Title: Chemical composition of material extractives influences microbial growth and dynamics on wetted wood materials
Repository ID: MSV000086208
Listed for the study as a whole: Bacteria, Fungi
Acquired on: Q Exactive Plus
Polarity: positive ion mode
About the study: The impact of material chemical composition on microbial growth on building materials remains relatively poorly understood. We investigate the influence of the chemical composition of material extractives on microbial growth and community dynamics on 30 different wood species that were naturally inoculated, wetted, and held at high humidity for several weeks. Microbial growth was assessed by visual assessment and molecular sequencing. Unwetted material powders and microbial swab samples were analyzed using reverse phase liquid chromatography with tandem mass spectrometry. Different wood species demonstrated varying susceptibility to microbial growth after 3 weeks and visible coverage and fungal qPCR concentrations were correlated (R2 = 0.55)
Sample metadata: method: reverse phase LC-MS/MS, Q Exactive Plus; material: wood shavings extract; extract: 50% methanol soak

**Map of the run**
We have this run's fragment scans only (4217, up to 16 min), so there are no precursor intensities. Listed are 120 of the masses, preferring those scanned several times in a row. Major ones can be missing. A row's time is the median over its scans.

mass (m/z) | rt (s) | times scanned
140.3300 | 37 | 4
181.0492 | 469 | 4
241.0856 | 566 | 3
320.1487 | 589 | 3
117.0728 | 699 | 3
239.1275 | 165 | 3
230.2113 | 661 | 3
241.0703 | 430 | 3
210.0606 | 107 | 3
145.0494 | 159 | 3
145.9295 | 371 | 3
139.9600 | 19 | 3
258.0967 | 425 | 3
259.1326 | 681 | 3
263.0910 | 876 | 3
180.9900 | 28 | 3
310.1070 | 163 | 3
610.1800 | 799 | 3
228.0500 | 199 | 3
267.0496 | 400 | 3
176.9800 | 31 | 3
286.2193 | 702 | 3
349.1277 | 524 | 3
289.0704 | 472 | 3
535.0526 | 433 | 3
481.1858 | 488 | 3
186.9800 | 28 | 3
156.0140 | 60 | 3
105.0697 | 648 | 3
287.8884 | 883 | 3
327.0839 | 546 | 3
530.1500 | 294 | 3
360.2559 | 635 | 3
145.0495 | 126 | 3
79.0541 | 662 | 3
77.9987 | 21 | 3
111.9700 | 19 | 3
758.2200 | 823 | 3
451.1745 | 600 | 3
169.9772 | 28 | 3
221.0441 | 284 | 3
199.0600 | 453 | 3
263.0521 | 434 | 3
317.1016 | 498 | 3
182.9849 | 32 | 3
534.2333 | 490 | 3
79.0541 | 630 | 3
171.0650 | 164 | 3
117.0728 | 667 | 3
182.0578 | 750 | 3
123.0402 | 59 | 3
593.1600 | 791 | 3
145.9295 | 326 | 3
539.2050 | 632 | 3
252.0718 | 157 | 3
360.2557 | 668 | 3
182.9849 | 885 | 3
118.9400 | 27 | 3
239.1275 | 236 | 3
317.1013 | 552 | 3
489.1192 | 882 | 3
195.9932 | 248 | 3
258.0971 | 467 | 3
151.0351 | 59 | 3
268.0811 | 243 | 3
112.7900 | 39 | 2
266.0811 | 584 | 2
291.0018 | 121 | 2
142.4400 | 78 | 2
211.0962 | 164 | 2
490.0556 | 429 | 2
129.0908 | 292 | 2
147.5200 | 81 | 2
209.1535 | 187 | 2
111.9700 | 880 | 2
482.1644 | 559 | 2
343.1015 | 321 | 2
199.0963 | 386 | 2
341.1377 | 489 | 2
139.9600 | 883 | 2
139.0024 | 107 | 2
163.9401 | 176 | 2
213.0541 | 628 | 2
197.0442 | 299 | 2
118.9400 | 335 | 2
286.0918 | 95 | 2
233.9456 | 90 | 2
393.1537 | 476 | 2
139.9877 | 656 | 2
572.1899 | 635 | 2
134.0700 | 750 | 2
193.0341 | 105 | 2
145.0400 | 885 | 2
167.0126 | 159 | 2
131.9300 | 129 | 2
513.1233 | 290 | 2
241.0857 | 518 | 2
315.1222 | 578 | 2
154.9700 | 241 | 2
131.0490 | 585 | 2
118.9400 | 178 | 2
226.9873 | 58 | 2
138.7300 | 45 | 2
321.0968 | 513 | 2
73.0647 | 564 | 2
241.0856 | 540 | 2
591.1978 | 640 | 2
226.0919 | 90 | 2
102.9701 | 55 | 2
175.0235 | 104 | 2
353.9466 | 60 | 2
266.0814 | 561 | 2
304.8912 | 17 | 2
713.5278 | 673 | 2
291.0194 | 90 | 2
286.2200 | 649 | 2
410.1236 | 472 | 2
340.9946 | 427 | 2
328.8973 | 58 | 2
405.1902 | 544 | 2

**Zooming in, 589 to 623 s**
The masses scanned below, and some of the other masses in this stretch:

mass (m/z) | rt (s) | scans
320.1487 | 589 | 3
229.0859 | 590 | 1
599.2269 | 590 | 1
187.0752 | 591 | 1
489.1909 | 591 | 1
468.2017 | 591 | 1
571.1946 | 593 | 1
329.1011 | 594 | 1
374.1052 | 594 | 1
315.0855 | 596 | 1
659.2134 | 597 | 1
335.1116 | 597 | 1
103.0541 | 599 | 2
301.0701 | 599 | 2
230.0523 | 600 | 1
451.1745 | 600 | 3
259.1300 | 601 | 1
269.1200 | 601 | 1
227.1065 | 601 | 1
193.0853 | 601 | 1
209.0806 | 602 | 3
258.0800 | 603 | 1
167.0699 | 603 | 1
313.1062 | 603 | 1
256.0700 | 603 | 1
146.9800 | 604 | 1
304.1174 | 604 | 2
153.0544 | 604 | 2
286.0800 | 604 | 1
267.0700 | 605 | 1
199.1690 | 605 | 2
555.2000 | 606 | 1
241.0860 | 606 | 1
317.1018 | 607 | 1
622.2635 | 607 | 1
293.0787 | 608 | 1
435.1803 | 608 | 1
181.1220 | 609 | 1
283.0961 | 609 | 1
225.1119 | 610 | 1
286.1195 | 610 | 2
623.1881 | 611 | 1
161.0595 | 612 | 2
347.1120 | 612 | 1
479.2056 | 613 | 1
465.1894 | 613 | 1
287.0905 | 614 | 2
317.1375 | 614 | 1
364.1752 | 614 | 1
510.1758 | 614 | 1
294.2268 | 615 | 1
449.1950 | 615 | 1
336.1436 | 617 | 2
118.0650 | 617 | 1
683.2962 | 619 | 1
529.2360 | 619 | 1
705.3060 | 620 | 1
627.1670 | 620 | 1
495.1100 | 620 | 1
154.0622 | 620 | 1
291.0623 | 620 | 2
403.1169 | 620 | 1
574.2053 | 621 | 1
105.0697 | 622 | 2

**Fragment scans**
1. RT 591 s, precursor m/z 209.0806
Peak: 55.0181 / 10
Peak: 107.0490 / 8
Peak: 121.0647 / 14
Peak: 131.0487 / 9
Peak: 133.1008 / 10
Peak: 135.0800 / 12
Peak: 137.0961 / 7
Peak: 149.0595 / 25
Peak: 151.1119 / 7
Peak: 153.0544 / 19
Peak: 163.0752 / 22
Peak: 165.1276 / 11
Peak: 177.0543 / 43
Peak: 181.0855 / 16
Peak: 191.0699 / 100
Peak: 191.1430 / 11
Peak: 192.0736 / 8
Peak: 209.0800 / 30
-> Ion C11H13O4+, likely [M+H]+ of C11H12O4; structure open.
Annotated peaks:
- m/z 55.0181 C3H3O+
- m/z 107.0490 C7H7O+
- m/z 121.0647 C8H9O+
- m/z 131.0487 C9H7O+
- m/z 135.0800 C9H11O+
- m/z 137.0961 C9H13O+
- m/z 149.0595 C9H9O2+
- m/z 153.0544 C8H9O3+
- m/z 163.0752 C10H11O2+
- m/z 177.0543 C10H9O3+
- m/z 181.0855 C10H13O3+
- m/z 191.0699 C11H11O3+
- m/z 209.0800 precursor
Ranked candidates for C11H12O4 [M+H]+:
- Sinapaldehyde, COc1cc(C=CC=O)cc(OC)c1O (33%)
- Methyl ferulate, COC(=O)C=Cc1ccc(O)c(OC)c1 (4%)
- something else (63%)

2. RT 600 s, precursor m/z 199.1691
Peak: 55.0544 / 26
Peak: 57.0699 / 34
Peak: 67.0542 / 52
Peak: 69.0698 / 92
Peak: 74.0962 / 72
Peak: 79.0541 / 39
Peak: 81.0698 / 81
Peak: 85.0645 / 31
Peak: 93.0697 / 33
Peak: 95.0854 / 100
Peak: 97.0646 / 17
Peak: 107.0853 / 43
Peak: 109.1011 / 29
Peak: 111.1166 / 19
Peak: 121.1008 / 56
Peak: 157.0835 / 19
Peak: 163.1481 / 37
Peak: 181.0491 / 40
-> Ion C12H23O2+, likely [M+H]+ of C12H22O2; structure open.
Annotated peaks:
- m/z 55.0544 C4H7+
- m/z 57.0699 C4H9+
- m/z 67.0542 C5H7+
- m/z 69.0698 C5H9+
- m/z 79.0541 C6H7+
- m/z 81.0698 C6H9+
- m/z 85.0645 C5H9O+
- m/z 93.0697 C7H9+
- m/z 95.0854 C7H11+
- m/z 97.0646 C6H9O+
- m/z 107.0853 C8H11+
- m/z 109.1011 C8H13+
- m/z 111.1166 C8H15+
- m/z 121.1008 C9H13+
- m/z 163.1481 C12H19+

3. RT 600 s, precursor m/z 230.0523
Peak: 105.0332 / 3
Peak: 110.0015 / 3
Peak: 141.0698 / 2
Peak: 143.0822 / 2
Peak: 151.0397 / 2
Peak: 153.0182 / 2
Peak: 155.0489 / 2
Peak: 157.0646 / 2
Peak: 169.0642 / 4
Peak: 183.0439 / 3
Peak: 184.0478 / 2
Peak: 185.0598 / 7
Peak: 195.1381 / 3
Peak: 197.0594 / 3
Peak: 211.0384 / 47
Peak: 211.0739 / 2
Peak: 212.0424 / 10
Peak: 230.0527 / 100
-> Ion formula probably C13H9O4+. The selected precursor is its M+1 isotope peak.

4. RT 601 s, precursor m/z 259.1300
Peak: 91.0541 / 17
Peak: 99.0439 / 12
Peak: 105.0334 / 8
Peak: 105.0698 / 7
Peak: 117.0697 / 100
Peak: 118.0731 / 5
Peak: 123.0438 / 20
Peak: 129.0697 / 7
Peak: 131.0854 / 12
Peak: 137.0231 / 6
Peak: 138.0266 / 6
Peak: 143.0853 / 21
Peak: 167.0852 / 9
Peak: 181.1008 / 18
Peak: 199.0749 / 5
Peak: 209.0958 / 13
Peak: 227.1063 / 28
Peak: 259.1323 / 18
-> Ion formula probably C16H19O3+.
Annotated peaks:
- m/z 91.0541 C7H7+
- m/z 99.0439 C5H7O2+
- m/z 105.0334 C7H5O+
- m/z 105.0698 C8H9+
- m/z 117.0697 C9H9+
- m/z 123.0438 C7H7O2+
- m/z 129.0697 C10H9+
- m/z 131.0854 C10H11+
- m/z 137.0231 C7H5O3+
- m/z 143.0853 C11H11+
- m/z 167.0852 C13H11+
- m/z 181.1008 C14H13+
- m/z 199.0749 C13H11O2+
- m/z 209.0958 C15H13O+
- m/z 227.1063 C15H15O2+
- m/z 259.1323 precursor

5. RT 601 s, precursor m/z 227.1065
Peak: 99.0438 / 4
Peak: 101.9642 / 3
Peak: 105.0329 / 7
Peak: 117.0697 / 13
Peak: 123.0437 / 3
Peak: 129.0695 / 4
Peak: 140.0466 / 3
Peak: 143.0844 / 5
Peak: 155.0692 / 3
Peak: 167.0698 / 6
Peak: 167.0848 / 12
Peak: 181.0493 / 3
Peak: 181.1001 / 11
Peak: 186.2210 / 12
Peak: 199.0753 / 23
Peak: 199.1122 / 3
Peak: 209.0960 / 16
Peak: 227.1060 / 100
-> Ion formula probably C15H15O2+.
Annotated peaks:
- m/z 99.0438 C5H7O2+
- m/z 105.0329 C7H5O+
- m/z 117.0697 C9H9+
- m/z 123.0437 C7H7O2+
- m/z 129.0695 C10H9+
- m/z 143.0844 C11H11+
- m/z 167.0848 C13H11+
- m/z 181.1001 C14H13+
- m/z 199.0753 C13H11O2+
- m/z 199.1122 C14H15O+
- m/z 209.0960 C15H13O+
- m/z 227.1060 precursor

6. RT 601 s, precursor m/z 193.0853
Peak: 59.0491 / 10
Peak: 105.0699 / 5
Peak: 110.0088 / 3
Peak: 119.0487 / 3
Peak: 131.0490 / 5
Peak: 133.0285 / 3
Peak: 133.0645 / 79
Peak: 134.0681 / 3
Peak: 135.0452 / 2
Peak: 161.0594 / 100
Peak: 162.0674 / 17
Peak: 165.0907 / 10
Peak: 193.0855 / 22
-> The ion is C11H13O3+. Class: Phenols.
Annotated peaks:
- m/z 59.0491 C3H7O+
- m/z 105.0699 C8H9+
- m/z 131.0490 C9H7O+
- m/z 133.0645 C9H9O+
- m/z 161.0594 C10H9O2+
- m/z 165.0907 C10H13O2+
- m/z 193.0855 precursor

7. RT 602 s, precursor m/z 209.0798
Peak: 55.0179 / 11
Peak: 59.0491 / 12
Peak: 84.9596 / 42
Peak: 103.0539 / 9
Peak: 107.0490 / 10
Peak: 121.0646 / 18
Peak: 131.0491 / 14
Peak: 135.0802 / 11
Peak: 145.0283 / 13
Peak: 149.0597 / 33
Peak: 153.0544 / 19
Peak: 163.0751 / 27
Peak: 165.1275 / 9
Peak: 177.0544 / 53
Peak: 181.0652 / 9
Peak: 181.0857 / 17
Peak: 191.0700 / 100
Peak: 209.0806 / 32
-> [M+H]+ of C11H12O4; best candidate, uncertain: Sinapaldehyde, COc1cc(C=CC=O)cc(OC)c1O. This scan alone may not settle the call.
Annotated peaks:
- m/z 55.0179 C3H3O+
- m/z 59.0491 C3H7O+
- m/z 103.0539 C8H7+
- m/z 107.0490 C7H7O+
- m/z 121.0646 C8H9O+
- m/z 131.0491 C9H7O+
- m/z 135.0802 C9H11O+
- m/z 145.0283 C9H5O2+
- m/z 149.0597 C9H9O2+
- m/z 153.0544 C8H9O3+
- m/z 163.0751 C10H11O2+
- m/z 177.0544 C10H9O3+
- m/z 181.0857 C10H13O3+
- m/z 191.0700 C11H11O3+
- m/z 209.0806 precursor
Ranked candidates for C11H12O4 [M+H]+:
- Sinapaldehyde, COc1cc(C=CC=O)cc(OC)c1O (68%)
- something else (32%)

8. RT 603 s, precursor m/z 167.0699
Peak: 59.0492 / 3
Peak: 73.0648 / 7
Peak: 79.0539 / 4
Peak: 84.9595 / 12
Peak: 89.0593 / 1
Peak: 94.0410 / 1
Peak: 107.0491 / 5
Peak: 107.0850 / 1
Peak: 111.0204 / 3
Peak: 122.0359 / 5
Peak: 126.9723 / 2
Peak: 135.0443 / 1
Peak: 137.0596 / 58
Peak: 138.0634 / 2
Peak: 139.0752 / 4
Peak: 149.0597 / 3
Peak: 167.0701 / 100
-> Ion C9H11O3+, likely [M+H]+ of C9H10O3; structure open.
Annotated peaks:
- m/z 59.0492 C3H7O+
- m/z 79.0539 C6H7+
- m/z 107.0491 C7H7O+
- m/z 137.0596 C8H9O2+
- m/z 139.0752 C8H11O2+
- m/z 149.0597 C9H9O2+
- m/z 167.0701 precursor

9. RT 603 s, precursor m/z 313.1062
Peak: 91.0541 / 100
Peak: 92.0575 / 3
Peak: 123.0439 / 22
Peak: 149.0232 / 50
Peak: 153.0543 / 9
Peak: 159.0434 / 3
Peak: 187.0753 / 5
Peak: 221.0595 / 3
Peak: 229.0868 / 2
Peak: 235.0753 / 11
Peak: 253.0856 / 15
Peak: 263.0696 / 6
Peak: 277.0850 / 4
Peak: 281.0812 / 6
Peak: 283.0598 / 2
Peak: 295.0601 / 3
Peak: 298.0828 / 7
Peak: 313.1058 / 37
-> Ion formula probably C18H17O5+.
Annotated peaks:
- m/z 91.0541 C7H7+
- m/z 123.0439 C7H7O2+
- m/z 149.0232 C8H5O3+
- m/z 153.0543 C8H9O3+
- m/z 187.0753 C12H11O2+
- m/z 235.0753 C16H11O2+
- m/z 253.0856 C16H13O3+
- m/z 263.0696 C17H11O3+
- m/z 277.0850 C18H13O3+
- m/z 281.0812 C17H13O4+
- m/z 313.1058 precursor

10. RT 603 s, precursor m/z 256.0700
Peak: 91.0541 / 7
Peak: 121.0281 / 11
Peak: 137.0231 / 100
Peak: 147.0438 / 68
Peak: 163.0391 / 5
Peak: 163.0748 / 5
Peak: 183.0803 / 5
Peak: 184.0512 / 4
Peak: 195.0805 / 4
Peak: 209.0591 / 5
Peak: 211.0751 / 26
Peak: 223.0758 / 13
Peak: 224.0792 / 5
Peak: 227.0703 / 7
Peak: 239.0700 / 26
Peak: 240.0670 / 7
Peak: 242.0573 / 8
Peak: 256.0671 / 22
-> Probably not a sample metabolite as such: calcium adduct ion, CaC9H16N2O4+.

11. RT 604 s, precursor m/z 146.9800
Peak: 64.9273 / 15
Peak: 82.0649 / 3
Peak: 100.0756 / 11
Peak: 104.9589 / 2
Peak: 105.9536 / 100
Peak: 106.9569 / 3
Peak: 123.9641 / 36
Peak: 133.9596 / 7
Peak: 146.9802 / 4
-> Reads as inorganic or metal-containing ion.

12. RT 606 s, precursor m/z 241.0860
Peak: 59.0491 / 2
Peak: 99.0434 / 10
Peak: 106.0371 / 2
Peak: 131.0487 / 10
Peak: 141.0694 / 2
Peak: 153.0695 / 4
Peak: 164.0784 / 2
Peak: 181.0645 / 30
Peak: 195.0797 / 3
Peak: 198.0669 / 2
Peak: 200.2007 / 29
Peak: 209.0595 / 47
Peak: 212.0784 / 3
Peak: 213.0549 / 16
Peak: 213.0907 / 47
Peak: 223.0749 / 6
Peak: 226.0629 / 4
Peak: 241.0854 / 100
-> Ion C15H13O3+, likely [M+H]+ of C15H12O3; structure open.
Annotated peaks:
- m/z 59.0491 C3H7O+
- m/z 99.0434 C5H7O2+
- m/z 131.0487 C9H7O+
- m/z 141.0694 C11H9+
- m/z 153.0695 C12H9+
- m/z 181.0645 C13H9O+
- m/z 195.0797 C14H11O+
- m/z 209.0595 C14H9O2+
- m/z 213.0549 C13H9O3+
- m/z 213.0907 C14H13O2+
- m/z 223.0749 C15H11O2+
- m/z 241.0854 precursor

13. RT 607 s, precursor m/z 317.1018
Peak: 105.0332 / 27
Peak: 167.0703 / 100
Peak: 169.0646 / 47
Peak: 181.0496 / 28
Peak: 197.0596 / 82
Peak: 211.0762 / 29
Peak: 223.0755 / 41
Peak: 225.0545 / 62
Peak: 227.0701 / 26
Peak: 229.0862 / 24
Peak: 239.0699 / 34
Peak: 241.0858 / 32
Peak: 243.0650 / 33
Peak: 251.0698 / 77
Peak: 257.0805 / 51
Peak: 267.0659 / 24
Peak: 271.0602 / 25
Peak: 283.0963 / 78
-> Ion formula probably C17H17O6+.
Annotated peaks:
- m/z 105.0332 C7H5O+
- m/z 167.0703 C9H11O3+
- m/z 169.0646 C12H9O+
- m/z 181.0496 C9H9O4+
- m/z 197.0596 C13H9O2+
- m/z 211.0762 C14H11O2+
- m/z 223.0755 C15H11O2+
- m/z 225.0545 C14H9O3+
- m/z 227.0701 C14H11O3+
- m/z 229.0862 C14H13O3+
- m/z 239.0699 C15H11O3+
- m/z 241.0858 C15H13O3+
- m/z 243.0650 C14H11O4+
- m/z 251.0698 C16H11O3+
- m/z 257.0805 C15H13O4+
- m/z 267.0659 C16H11O4+
- m/z 271.0602 C15H11O5+

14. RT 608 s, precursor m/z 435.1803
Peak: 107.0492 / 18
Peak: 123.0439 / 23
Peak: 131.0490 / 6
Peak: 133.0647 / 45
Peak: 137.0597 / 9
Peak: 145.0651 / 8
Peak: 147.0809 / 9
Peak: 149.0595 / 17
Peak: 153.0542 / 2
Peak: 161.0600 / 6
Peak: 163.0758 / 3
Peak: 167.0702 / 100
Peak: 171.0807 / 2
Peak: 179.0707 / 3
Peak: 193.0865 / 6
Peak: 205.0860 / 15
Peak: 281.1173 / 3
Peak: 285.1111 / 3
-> Ion C26H27O6+, likely [M+H]+ of C26H26O6; structure open.
Annotated peaks:
- m/z 107.0492 C7H7O+
- m/z 123.0439 C7H7O2+
- m/z 131.0490 C9H7O+
- m/z 133.0647 C9H9O+
- m/z 137.0597 C8H9O2+
- m/z 145.0651 C10H9O+
- m/z 147.0809 C10H11O+
- m/z 149.0595 C9H9O2+
- m/z 161.0600 C10H9O2+
- m/z 167.0702 C9H11O3+
- m/z 193.0865 C11H13O3+
- m/z 205.0860 C12H13O3+

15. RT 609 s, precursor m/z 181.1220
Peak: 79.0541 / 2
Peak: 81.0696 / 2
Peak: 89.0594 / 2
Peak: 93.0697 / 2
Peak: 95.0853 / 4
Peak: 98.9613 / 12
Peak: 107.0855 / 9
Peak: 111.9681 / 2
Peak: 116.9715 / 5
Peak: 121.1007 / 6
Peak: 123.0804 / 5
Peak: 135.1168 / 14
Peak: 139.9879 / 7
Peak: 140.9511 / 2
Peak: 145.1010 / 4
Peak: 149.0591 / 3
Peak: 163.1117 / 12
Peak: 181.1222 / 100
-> Ion C11H17O2+, likely [M+H]+ of C11H16O2; structure open.
Annotated peaks:
- m/z 79.0541 C6H7+
- m/z 81.0696 C6H9+
- m/z 93.0697 C7H9+
- m/z 95.0853 C7H11+
- m/z 107.0855 C8H11+
- m/z 121.1007 C9H13+
- m/z 123.0804 C8H11O+
- m/z 135.1168 C10H15+
- m/z 145.1010 C11H13+
- m/z 163.1117 C11H15O+
- m/z 181.1222 precursor
Ranked candidates for C11H16O2 [M+H]+:
- Dihydroactinidiolide, CC1(C)CCCC2(C)OC(=O)C=C12 (15%)
- something else (85%)

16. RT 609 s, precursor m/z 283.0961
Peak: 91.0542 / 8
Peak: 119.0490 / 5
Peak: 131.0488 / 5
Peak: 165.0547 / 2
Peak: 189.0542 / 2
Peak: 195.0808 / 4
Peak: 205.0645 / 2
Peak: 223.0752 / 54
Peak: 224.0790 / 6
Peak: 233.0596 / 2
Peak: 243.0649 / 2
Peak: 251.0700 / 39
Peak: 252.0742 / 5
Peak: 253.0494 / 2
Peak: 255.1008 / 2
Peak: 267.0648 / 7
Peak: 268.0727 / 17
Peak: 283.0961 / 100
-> The ion is C17H15O4+.
Annotated peaks:
- m/z 91.0542 C7H7+
- m/z 119.0490 C8H7O+
- m/z 131.0488 C9H7O+
- m/z 195.0808 C14H11O+
- m/z 205.0645 C15H9O+
- m/z 223.0752 C15H11O2+
- m/z 233.0596 C16H9O2+
- m/z 251.0700 C16H11O3+
- m/z 253.0494 C15H9O4+
- m/z 267.0648 C16H11O4+
- m/z 283.0961 precursor

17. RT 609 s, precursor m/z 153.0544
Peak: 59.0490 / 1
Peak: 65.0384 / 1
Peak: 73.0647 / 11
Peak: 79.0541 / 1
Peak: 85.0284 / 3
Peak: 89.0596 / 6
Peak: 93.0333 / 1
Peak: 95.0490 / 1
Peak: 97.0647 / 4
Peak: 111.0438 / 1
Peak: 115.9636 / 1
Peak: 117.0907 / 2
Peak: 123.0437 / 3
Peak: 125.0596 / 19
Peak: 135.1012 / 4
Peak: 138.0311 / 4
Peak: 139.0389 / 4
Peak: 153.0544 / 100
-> The ion is C8H9O3+.
Annotated peaks:
- m/z 65.0384 C5H5+
- m/z 85.0284 C4H5O2+
- m/z 93.0333 C6H5O+
- m/z 97.0647 C6H9O+
- m/z 111.0438 C6H7O2+
- m/z 123.0437 C7H7O2+
- m/z 125.0596 C7H9O2+
- m/z 139.0389 C7H7O3+
- m/z 153.0544 precursor
Ranked candidates for C8H8O3 [M+H]+:
- Vanillin, COc1cc(C=O)ccc1O (18%)
- 2-(methoxymethyl)cyclohexa-2,5-diene-1,4-dione, COCC1=CC(=O)C=CC1=O (12%)
- 3,4-Methylenedioxyanisole, COc1ccc2c(c1)OCO2 (8%)
- 4-Hydroxy-2-methoxybenzaldehyde, COc1cc(O)ccc1C=O (6%)
- COc1cccc2c1OCO2 (4%)
- something else (52%)

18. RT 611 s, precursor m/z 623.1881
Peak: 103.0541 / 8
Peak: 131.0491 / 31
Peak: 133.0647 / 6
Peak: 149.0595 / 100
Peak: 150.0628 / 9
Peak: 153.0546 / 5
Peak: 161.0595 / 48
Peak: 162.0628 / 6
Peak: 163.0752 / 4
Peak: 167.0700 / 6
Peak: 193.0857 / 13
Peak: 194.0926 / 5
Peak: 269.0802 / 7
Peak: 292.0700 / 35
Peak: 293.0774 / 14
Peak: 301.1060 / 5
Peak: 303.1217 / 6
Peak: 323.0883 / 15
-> Ion formula probably C34H32NaO10+. This ion alone may not settle the call.
Annotated peaks:
- m/z 103.0541 C8H7+
- m/z 131.0491 C9H7O+
- m/z 133.0647 C9H9O+
- m/z 149.0595 C9H9O2+
- m/z 153.0546 C8H9O3+
- m/z 161.0595 C10H9O2+
- m/z 167.0700 C9H11O3+
- m/z 193.0857 C11H13O3+

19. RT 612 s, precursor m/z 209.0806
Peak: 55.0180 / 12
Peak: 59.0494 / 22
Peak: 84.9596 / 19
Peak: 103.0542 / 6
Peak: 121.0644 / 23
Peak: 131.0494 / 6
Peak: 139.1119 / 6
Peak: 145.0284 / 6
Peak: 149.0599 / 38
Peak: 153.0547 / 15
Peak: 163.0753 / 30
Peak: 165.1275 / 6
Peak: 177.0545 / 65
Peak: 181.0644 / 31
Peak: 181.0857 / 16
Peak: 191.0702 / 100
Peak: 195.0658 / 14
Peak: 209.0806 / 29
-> [M+H]+ of C11H12O4; best candidate, uncertain: Sinapaldehyde, COc1cc(C=CC=O)cc(OC)c1O. Class: Phenols.
Annotated peaks:
- m/z 55.0180 C3H3O+
- m/z 59.0494 C3H7O+
- m/z 103.0542 C8H7+
- m/z 121.0644 C8H9O+
- m/z 131.0494 C9H7O+
- m/z 145.0284 C9H5O2+
- m/z 149.0599 C9H9O2+
- m/z 153.0547 C8H9O3+
- m/z 163.0753 C10H11O2+
- m/z 177.0545 C10H9O3+
- m/z 181.0857 C10H13O3+
- m/z 191.0702 C11H11O3+
- m/z 195.0658 C10H11O4+
- m/z 209.0806 precursor
Ranked candidates for C11H12O4 [M+H]+:
- Sinapaldehyde, COc1cc(C=CC=O)cc(OC)c1O (57%)
- something else (43%)

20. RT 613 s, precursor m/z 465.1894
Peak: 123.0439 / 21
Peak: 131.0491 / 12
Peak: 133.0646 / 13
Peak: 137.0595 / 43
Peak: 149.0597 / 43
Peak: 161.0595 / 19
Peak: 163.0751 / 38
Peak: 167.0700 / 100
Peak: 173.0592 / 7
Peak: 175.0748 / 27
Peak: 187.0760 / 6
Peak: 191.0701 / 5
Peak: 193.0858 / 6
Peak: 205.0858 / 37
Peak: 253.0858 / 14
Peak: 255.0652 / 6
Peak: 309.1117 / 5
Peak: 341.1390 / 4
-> Ion formula probably C27H29O7+.
Annotated peaks:
- m/z 123.0439 C7H7O2+
- m/z 131.0491 C9H7O+
- m/z 133.0646 C9H9O+
- m/z 137.0595 C8H9O2+
- m/z 149.0597 C9H9O2+
- m/z 161.0595 C10H9O2+
- m/z 163.0751 C10H11O2+
- m/z 167.0700 C9H11O3+
- m/z 173.0592 C11H9O2+
- m/z 175.0748 C11H11O2+
- m/z 187.0760 C12H11O2+
- m/z 191.0701 C11H11O3+
- m/z 193.0858 C11H13O3+
- m/z 205.0858 C12H13O3+
- m/z 253.0858 C16H13O3+
- m/z 255.0652 C15H11O4+
- m/z 309.1117 C19H17O4+
- m/z 341.1390 C20H21O5+
Ranked candidates for C27H28O7 [M+H]+:
- COc1cc(C2Oc3c(cc4c(c3C)OC(c3ccc(O)cc3)CC4)CC2O)cc(OC)c1O (15%)
- something else (85%)

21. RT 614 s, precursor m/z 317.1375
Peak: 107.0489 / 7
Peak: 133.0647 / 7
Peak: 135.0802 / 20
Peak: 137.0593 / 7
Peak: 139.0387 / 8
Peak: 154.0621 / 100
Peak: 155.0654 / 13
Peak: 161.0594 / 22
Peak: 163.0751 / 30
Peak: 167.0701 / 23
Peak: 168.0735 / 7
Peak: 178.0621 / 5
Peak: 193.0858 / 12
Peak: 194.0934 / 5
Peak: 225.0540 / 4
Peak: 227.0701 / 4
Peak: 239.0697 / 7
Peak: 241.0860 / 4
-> Ion C18H21O5+, likely [M+H]+ of C18H20O5; structure open.
Annotated peaks:
- m/z 107.0489 C7H7O+
- m/z 133.0647 C9H9O+
- m/z 135.0802 C9H11O+
- m/z 137.0593 C8H9O2+
- m/z 139.0387 C7H7O3+
- m/z 161.0594 C10H9O2+
- m/z 163.0751 C10H11O2+
- m/z 167.0701 C9H11O3+
- m/z 193.0858 C11H13O3+
- m/z 239.0697 C15H11O3+

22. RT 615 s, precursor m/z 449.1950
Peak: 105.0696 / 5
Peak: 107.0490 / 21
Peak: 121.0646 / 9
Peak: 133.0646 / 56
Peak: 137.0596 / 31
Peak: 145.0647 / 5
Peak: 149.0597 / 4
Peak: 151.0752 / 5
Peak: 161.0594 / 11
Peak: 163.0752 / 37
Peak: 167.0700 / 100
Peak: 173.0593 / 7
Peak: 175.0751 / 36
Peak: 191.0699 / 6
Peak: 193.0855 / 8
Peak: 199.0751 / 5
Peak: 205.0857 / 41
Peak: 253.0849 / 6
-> Ion formula probably C27H29O6+.
Annotated peaks:
- m/z 105.0696 C8H9+
- m/z 107.0490 C7H7O+
- m/z 121.0646 C8H9O+
- m/z 133.0646 C9H9O+
- m/z 137.0596 C8H9O2+
- m/z 145.0647 C10H9O+
- m/z 149.0597 C9H9O2+
- m/z 151.0752 C9H11O2+
- m/z 161.0594 C10H9O2+
- m/z 163.0752 C10H11O2+
- m/z 167.0700 C9H11O3+
- m/z 173.0593 C11H9O2+
- m/z 175.0751 C11H11O2+
- m/z 191.0699 C11H11O3+
- m/z 193.0855 C11H13O3+
- m/z 199.0751 C13H11O2+
- m/z 205.0857 C12H13O3+
- m/z 253.0849 C16H13O3+

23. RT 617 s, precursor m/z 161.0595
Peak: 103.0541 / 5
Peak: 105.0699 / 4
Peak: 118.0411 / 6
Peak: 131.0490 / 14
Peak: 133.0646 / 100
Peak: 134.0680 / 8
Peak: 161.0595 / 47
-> Ion formula probably C10H9O2+. This scan alone may not settle the call.
Annotated peaks:
- m/z 103.0541 C8H7+
- m/z 131.0490 C9H7O+
- m/z 133.0646 C9H9O+

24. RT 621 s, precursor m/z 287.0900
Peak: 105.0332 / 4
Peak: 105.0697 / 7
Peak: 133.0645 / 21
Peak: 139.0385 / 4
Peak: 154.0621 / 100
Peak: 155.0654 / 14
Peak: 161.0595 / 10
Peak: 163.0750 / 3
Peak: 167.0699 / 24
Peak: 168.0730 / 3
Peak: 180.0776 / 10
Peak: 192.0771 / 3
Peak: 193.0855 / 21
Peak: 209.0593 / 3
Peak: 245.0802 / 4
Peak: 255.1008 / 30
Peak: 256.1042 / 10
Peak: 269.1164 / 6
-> Ion formula probably C16H15O5+.
Annotated peaks:
- m/z 105.0697 C8H9+
- m/z 133.0645 C9H9O+
- m/z 161.0595 C10H9O2+
- m/z 167.0699 C9H11O3+
- m/z 245.0802 C14H13O4+

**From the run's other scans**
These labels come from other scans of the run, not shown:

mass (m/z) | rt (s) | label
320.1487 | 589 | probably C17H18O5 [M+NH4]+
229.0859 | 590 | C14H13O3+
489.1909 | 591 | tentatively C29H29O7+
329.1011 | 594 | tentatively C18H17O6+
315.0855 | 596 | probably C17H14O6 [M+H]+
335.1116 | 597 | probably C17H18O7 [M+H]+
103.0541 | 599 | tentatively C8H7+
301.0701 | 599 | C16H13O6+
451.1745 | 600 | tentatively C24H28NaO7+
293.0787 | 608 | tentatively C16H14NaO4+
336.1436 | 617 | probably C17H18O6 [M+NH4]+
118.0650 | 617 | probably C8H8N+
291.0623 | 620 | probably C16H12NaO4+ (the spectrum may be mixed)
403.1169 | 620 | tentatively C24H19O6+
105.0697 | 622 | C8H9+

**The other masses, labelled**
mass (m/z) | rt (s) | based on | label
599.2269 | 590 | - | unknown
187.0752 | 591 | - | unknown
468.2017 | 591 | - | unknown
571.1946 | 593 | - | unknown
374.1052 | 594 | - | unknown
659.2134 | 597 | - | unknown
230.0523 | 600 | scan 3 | perhaps an isotope peak of C13H9O4+
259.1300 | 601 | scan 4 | tentatively C16H19O3+
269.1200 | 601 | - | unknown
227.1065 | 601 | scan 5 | tentatively C15H15O2+
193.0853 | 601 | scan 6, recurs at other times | C11H13O3+ (perhaps background, or a peak's tail)
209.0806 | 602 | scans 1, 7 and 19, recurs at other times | tentatively Sinapaldehyde, C11H12O4 [M+H]+ (perhaps background, or a peak's tail)
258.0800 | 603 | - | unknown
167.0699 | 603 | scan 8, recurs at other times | probably C9H10O3 [M+H]+ (perhaps background, or a peak's tail)
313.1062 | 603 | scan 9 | tentatively C18H17O5+
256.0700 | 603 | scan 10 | probably a calcium adduct ion
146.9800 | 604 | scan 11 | probably an inorganic or metal-containing ion
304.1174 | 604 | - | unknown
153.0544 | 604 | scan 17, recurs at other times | C8H9O3+ (perhaps background, or a peak's tail)
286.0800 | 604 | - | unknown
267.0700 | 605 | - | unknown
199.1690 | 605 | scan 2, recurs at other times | probably C12H22O2 [M+H]+ (perhaps background, or a peak's tail)
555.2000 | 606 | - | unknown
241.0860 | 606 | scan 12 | probably C15H12O3 [M+H]+
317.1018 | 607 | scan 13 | tentatively C17H17O6+
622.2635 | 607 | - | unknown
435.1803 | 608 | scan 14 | probably C26H26O6 [M+H]+
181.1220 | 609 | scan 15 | probably C11H16O2 [M+H]+
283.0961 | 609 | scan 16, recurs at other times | C17H15O4+ (perhaps background, or a peak's tail)
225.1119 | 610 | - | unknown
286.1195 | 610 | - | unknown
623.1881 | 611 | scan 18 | tentatively C34H32NaO10+
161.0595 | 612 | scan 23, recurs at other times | tentatively C10H9O2+ (perhaps background, or a peak's tail)
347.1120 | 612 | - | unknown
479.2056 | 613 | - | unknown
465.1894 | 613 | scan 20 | tentatively C27H29O7+
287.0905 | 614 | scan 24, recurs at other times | tentatively C16H15O5+ (perhaps background, or a peak's tail)
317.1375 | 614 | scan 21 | probably C18H20O5 [M+H]+
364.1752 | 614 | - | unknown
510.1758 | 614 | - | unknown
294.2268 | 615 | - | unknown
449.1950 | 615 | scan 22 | tentatively C27H29O6+
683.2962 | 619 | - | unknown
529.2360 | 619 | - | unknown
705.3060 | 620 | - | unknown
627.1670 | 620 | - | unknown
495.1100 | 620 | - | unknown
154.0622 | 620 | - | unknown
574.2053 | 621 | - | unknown